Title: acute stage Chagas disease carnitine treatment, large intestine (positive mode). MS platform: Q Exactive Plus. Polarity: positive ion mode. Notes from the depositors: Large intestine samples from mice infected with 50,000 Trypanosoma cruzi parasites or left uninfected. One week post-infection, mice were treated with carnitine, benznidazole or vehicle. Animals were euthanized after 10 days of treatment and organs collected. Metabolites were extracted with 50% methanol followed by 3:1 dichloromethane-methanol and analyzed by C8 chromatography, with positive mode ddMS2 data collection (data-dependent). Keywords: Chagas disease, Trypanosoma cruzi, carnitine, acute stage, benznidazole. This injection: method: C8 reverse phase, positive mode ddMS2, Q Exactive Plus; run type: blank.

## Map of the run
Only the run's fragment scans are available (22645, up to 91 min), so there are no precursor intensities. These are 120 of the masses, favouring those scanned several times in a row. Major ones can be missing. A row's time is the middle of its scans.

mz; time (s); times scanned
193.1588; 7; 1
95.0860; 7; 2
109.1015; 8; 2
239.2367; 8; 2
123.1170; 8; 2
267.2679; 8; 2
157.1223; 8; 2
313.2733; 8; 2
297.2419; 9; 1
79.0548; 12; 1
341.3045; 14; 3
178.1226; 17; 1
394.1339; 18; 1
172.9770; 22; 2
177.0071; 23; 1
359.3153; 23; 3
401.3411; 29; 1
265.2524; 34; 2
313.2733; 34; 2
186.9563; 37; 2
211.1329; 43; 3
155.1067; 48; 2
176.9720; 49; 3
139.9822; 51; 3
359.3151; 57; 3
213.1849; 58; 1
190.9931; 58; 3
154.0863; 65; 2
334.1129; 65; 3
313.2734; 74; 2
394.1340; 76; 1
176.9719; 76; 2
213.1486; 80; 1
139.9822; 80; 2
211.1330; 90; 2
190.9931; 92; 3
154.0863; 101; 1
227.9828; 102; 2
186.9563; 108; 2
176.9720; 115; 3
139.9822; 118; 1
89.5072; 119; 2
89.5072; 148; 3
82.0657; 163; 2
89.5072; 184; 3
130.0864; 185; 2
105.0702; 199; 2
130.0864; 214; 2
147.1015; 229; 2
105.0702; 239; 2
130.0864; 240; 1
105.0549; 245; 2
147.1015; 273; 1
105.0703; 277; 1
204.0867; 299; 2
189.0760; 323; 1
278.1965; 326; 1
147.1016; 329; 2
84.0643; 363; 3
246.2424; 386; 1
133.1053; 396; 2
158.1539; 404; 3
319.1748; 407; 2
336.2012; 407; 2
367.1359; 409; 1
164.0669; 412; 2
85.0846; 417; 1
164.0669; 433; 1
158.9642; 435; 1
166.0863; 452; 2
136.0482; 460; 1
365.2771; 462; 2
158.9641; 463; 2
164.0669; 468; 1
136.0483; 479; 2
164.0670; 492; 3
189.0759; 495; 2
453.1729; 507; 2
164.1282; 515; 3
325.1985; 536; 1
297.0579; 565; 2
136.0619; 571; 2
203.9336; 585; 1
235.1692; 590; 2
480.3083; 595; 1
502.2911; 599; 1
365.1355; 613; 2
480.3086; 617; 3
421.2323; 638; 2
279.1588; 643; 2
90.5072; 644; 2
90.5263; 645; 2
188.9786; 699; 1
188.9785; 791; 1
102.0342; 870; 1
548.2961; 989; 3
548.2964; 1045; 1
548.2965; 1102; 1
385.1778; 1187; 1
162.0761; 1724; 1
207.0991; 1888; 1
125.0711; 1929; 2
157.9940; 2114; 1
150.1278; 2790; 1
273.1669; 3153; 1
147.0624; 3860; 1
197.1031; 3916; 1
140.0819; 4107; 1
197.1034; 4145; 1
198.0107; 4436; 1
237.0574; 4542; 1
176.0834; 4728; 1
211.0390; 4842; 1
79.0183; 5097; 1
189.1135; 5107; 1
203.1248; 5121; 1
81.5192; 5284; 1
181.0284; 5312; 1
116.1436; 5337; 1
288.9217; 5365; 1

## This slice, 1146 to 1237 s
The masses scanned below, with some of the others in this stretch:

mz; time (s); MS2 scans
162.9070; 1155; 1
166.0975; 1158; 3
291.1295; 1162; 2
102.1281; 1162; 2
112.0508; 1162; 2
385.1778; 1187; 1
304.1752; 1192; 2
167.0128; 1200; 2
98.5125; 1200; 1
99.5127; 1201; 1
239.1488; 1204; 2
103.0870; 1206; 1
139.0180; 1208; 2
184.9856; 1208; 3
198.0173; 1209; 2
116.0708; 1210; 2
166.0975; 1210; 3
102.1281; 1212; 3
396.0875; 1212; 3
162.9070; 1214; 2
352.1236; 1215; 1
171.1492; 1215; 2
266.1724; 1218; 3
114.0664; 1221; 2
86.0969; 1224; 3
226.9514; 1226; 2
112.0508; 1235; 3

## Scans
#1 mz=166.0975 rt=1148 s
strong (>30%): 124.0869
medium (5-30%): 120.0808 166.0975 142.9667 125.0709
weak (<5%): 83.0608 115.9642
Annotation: Likely formula C8H11N3O ([M+H]+, ion C8H12N3O+). Estimated probability 0.87. Class: Organonitrogen compounds.
Peak assignments:
- m/z 124.0869 C6H10N3+ (C2H2O lost)
- m/z 125.0709 C6H9N2O+ (C2H3N lost)
- m/z 166.0975 C8H12N3O+ (precursor)

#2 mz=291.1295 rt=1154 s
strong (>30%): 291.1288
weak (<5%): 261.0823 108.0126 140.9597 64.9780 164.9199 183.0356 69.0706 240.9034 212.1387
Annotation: Likely Ethyltriphenylphosphonium, CC[P+](c1ccccc1)(c1ccccc1)c1ccccc1 (C20H20P, [M]+).

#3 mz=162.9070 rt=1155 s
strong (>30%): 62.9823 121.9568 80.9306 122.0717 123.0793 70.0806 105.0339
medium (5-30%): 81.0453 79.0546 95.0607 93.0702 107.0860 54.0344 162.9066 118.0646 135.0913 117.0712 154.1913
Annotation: No annotation.

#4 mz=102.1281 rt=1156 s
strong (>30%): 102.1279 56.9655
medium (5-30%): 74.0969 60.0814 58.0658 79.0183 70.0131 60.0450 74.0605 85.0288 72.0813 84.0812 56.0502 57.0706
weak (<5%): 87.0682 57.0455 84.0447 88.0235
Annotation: Best ion formula, uncertain: C6H16N+.

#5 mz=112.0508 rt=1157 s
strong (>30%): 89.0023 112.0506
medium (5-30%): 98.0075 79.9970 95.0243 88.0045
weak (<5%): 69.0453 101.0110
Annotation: Best ion formula, uncertain: C4H6N3O+. Much of the strong signal is not assigned to this ion.

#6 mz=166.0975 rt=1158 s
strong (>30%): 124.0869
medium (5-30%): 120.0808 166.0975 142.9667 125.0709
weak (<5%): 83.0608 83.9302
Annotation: Likely formula C8H11N3O ([M+H]+, ion C8H12N3O+). Estimated probability 0.87. Class: Organonitrogen compounds.
Peak assignments:
- m/z 124.0869 C6H10N3+ (C2H2O lost)
- m/z 125.0709 C6H9N2O+ (C2H3N lost)
- m/z 166.0975 C8H12N3O+ (precursor)

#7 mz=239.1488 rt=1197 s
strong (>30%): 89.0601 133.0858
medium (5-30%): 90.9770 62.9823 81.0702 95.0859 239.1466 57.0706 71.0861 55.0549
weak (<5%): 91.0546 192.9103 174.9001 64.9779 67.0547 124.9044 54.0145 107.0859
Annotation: [M+H]+ of C10H22O6; probably pentaethylene glycol, OCCOCCOCCOCCOCCO or a near isomer. Estimated probability 0.81. Class: Organooxygen compounds.
Peak assignments:
- m/z 55.0549 C4H7+
- m/z 57.0706 C4H9+ (C6H14O6 lost)
- m/z 71.0861 C5H11+ (C5H12O6 lost)
- m/z 81.0702 C6H9+
- m/z 89.0601 C4H9O2+ (C6H14O4 lost)
- m/z 91.0546 C7H7+
- m/z 95.0859 C7H11+
- m/z 133.0858 C6H13O3+ (C4H10O3 lost)
- m/z 239.1466 C10H23O6+ (precursor)
Candidates for C10H22O6 [M+H]+, with the chance of each:
- 43% pentaethylene glycol, OCCOCCOCCOCCOCCO
- 57% none of these

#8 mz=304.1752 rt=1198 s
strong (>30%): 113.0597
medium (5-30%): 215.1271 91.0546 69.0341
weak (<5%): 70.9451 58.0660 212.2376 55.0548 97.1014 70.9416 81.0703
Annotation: Likely C=C(C)C(=O)OCCOCCOCCOC(=O)C(=C)C (C14H22O6, [M+NH4]+). Estimated probability 0.73. Class: Carboxylic acids and derivatives.
Peak assignments:
- m/z 69.0341 C4H5O+ (piece *C(=O)C(=C)C)
- m/z 91.0546 C7H7+
- m/z 113.0597 C6H9O2+ (piece *CCOC(=O)C(=C)C)
- m/z 215.1271 C11H19O4+ (C3H7NO2 lost)
Candidates for C14H22O6 [M+NH4]+, with the chance of each:
- 73% C=C(C)C(=O)OCCOCCOCCOC(=O)C(=C)C
- 27% none of these

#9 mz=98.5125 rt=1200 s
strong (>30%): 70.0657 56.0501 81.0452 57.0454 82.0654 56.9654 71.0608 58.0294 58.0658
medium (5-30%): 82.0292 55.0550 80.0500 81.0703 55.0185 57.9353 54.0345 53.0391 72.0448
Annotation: Not annotated.

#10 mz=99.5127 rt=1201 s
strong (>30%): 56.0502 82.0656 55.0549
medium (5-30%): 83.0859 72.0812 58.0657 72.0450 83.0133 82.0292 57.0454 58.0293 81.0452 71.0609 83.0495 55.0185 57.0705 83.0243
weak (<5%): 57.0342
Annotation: Unassigned.

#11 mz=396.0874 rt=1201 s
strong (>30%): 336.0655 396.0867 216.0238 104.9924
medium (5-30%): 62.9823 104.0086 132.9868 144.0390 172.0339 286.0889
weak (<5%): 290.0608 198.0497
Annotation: Mass differences fit C2H4O2 to 336.0655, C6H12O6 to 216.0238.

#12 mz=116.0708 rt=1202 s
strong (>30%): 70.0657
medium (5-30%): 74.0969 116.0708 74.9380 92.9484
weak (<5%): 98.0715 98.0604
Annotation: [M+H]+ of C5H9NO2; probably Proline, O=C(O)C1CCCN1 or a near isomer. Estimated probability 0.81. Class: Carboxylic acids and derivatives.
Peak assignments:
- m/z 70.0657 C4H8N+ (CH2O2 lost)
- m/z 116.0708 C5H10NO2+ (precursor)
Candidates for C5H9NO2 [M+H]+, with the chance of each:
- 40% Proline, O=C(O)C1CCCN1
- 3% 2-(prop-1-enylamino)acetic acid, CC=CNCC(=O)O
- 57% none of these

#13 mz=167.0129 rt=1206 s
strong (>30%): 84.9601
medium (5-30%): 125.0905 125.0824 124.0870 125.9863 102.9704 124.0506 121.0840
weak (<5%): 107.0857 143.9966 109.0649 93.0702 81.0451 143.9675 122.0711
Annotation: Reads as inorganic or metal-containing ion. Estimated probability 0.80.

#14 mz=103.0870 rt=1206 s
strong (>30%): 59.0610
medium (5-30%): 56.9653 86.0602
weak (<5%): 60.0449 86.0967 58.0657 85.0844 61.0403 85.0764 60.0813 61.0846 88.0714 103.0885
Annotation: Likely formula C4H10N2O ([M+H]+, ion C4H11N2O+). Estimated probability 0.88.
Peak assignments:
- m/z 59.0610 C2H7N2+ (C2H4O lost)
- m/z 86.0602 C4H8NO+ (NH3 lost)

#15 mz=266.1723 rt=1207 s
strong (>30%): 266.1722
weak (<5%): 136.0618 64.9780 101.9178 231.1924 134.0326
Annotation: Composition C13H25NNaO3+; not identified further. This ion alone may not settle the call.

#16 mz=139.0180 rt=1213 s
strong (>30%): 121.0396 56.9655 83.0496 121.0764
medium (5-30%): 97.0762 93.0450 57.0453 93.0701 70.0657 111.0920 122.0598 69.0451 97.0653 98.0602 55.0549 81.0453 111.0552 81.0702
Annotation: Not annotated.

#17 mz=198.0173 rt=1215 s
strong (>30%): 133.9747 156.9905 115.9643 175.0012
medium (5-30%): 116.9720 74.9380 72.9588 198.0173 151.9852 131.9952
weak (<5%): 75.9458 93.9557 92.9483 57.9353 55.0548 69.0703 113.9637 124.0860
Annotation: Reads as inorganic or metal-containing ion. Estimated probability 0.80.

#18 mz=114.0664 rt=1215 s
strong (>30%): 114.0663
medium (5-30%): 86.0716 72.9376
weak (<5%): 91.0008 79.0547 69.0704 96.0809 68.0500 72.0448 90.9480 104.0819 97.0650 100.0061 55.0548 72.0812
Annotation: [M+H]+ of C4H7N3O; a weak lead is Creatinine, CN1CC(=O)NC1=N or something close to it.

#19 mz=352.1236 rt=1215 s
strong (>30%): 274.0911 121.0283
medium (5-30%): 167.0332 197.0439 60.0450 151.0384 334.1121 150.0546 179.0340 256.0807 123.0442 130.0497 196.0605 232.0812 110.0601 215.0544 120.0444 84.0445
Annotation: Likely formula C13H21NO10 ([M+H]+, ion C13H22NO10+). Estimated probability 0.95. Class: Organooxygen compounds.
Peak assignments:
- m/z 60.0450 C2H6NO+
- m/z 84.0445 C4H6NO+
- m/z 110.0601 C6H8NO+
- m/z 120.0444 C7H6NO+
- m/z 121.0283 C7H5O2+
- m/z 123.0442 C7H7O2+
- m/z 130.0497 C5H8NO3+
- m/z 150.0546 C8H8NO2+
- m/z 151.0384 C8H7O3+
- m/z 167.0332 C8H7O4+
- m/z 179.0340 C9H7O4+
- m/z 215.0544 C9H11O6+ (C4H11NO4 lost)
- m/z 232.0812 C9H14NO6+ (C4H8O4 lost)
- m/z 256.0807 C11H14NO6+
Candidates for C13H21NO10 [M+H]+, with the chance of each:
- 28% N-Acetyl-9-O-acetylneuraminic acid, CC(=O)NC1C(O)CC(O)(C(=O)O)OC1C(O)C(O)COC(C)=O
- 12% CC(=O)NC1C(OC(C)=O)CC(O)(C(=O)O)OC1C(O)C(O)CO
- 7% 7-O-Acetyl-N-acetylneuraminic acid, CC(=O)NC1C(O)CC(O)(C(=O)O)OC1C(OC(C)=O)C(O)CO
- 4% CC(=O)NC1C(O)CC(OC(C)=O)(C(=O)O)OC1C(O)C(O)CO
- 3% CC(=O)N(C(C)=O)C1C(O)CC(O)(C(=O)O)OC1C(O)C(O)CO
- 46% none of these

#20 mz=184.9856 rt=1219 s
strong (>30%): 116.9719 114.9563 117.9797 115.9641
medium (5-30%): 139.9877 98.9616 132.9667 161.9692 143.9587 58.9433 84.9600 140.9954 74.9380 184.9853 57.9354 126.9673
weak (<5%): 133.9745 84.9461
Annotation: Reads as inorganic or metal-containing ion. Estimated probability 0.80.

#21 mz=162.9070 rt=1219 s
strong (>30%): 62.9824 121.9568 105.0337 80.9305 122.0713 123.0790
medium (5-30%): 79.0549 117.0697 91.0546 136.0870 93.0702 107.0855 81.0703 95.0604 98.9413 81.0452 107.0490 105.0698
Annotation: No confident match or formula.

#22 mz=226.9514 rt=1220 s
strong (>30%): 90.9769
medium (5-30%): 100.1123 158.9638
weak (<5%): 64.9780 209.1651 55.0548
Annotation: Reads as salt cluster ion. Estimated probability 0.80.

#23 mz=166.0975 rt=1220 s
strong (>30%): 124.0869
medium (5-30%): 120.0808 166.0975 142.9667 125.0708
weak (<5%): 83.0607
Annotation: Likely formula C8H11N3O ([M+H]+, ion C8H12N3O+). Estimated probability 0.87.
Peak assignments:
- m/z 124.0869 C6H10N3+ (C2H2O lost)
- m/z 125.0708 C6H9N2O+ (C2H3N lost)
- m/z 166.0975 C8H12N3O+ (precursor)

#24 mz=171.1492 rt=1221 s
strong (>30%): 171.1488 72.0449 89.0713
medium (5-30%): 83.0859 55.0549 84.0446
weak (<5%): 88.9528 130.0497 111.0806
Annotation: [M+H]+ of C9H18N2O; best candidate, uncertain: 3-Cyclohexyl-1,1-dimethylurea, CN(C)C(=O)NC1CCCCC1. Estimated probability 0.55.
Peak assignments:
- m/z 55.0549 C4H7+ (C5H12N2O lost)
- m/z 72.0449 C3H6NO+ (C6H13N lost)
- m/z 83.0859 C6H11+ (C3H8N2O lost)
- m/z 84.0446 C4H6NO+ (C5H13N lost)
- m/z 89.0713 C3H9N2O+ (C6H10 lost)
- m/z 171.1488 C9H19N2O+ (precursor)
Candidates for C9H18N2O [M+H]+, with the chance of each:
- 55% 3-Cyclohexyl-1,1-dimethylurea, CN(C)C(=O)NC1CCCCC1
- 45% none of these

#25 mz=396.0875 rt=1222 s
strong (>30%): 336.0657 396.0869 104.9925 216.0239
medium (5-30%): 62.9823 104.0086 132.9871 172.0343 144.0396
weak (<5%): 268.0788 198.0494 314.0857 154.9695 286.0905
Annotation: Mass differences fit C2H4O2 to 336.0657, C6H12O6 to 216.0239.

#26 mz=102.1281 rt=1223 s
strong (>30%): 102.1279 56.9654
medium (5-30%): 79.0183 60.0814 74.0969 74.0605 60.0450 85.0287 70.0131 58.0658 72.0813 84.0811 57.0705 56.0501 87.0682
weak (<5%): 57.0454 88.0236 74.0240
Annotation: Mass differences fit C2H4 to 74.0969, C3H6 to 60.0814, C2H7N to 57.0705. By mass alone: 74.0969 C4H12N+, 72.0813 C4H10N+.

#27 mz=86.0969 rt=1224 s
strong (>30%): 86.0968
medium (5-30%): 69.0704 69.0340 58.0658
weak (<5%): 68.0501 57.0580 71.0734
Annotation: Mass differences fit NH3 to 69.0704, C2H4 to 58.0658.

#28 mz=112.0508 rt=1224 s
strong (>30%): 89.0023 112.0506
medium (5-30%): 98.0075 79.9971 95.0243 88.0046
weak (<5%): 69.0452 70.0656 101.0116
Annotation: Best ion formula, uncertain: C4H6N3O+. Much of the strong signal is not assigned to this ion.

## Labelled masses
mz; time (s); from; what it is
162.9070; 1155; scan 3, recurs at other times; unknown (perhaps background, or a peak's tail)
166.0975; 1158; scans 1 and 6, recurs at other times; probably C8H11N3O [M+H]+ (perhaps background, or a peak's tail)
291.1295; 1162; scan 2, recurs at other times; likely Ethyltriphenylphosphonium, C20H20P [M]+, usually a lab contaminant (perhaps background, or a peak's tail)
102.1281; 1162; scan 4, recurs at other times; tentatively C6H16N+ (perhaps background, or a peak's tail)
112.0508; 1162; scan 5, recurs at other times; tentatively C4H6N3O+ (the spectrum may be mixed) (perhaps background, or a peak's tail)
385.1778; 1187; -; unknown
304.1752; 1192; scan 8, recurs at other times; likely C=C(C)C(=O)OCCOCCOCCOC(=O)C(=C)C, C14H22O6 [M+NH4]+, usually a lab contaminant (perhaps background, or a peak's tail)
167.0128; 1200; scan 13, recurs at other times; probably an inorganic or metal-containing ion (perhaps background, or a peak's tail)
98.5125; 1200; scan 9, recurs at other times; unknown (perhaps background, or a peak's tail)
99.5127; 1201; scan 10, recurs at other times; unknown (perhaps background, or a peak's tail)
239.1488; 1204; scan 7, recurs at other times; likely pentaethylene glycol or an isomer, C10H22O6 [M+H]+, usually a lab contaminant (perhaps background, or a peak's tail)
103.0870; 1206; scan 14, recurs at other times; probably C4H10N2O [M+H]+ (perhaps background, or a peak's tail)
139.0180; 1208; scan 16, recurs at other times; unknown (perhaps background, or a peak's tail)
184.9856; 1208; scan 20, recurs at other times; probably an inorganic or metal-containing ion (perhaps background, or a peak's tail)
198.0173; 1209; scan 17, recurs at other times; probably an inorganic or metal-containing ion (perhaps background, or a peak's tail)
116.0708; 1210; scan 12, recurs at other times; likely Proline or an isomer, C5H9NO2 [M+H]+ (perhaps background, or a peak's tail)
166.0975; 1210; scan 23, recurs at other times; probably C8H11N3O [M+H]+ (perhaps background, or a peak's tail)
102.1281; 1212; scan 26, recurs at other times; unknown (perhaps background, or a peak's tail)
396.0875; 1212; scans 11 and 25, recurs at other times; unknown (perhaps background, or a peak's tail)
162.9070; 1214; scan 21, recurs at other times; unknown (perhaps background, or a peak's tail)
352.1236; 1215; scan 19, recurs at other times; probably C13H21NO10 [M+H]+ (perhaps background, or a peak's tail)
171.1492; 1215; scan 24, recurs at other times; tentatively 3-Cyclohexyl-1,1-dimethylurea, C9H18N2O [M+H]+ (perhaps background, or a peak's tail)
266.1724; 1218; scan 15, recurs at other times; probably C13H25NNaO3+ (perhaps background, or a peak's tail)
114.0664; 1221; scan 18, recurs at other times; tentatively Creatinine or an isomer, C4H7N3O [M+H]+ (perhaps background, or a peak's tail)
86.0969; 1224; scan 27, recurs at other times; unknown (perhaps background, or a peak's tail)
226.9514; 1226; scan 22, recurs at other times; probably a salt cluster ion (perhaps background, or a peak's tail)
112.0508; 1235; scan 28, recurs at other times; tentatively C4H6N3O+ (the spectrum may be mixed) (perhaps background, or a peak's tail)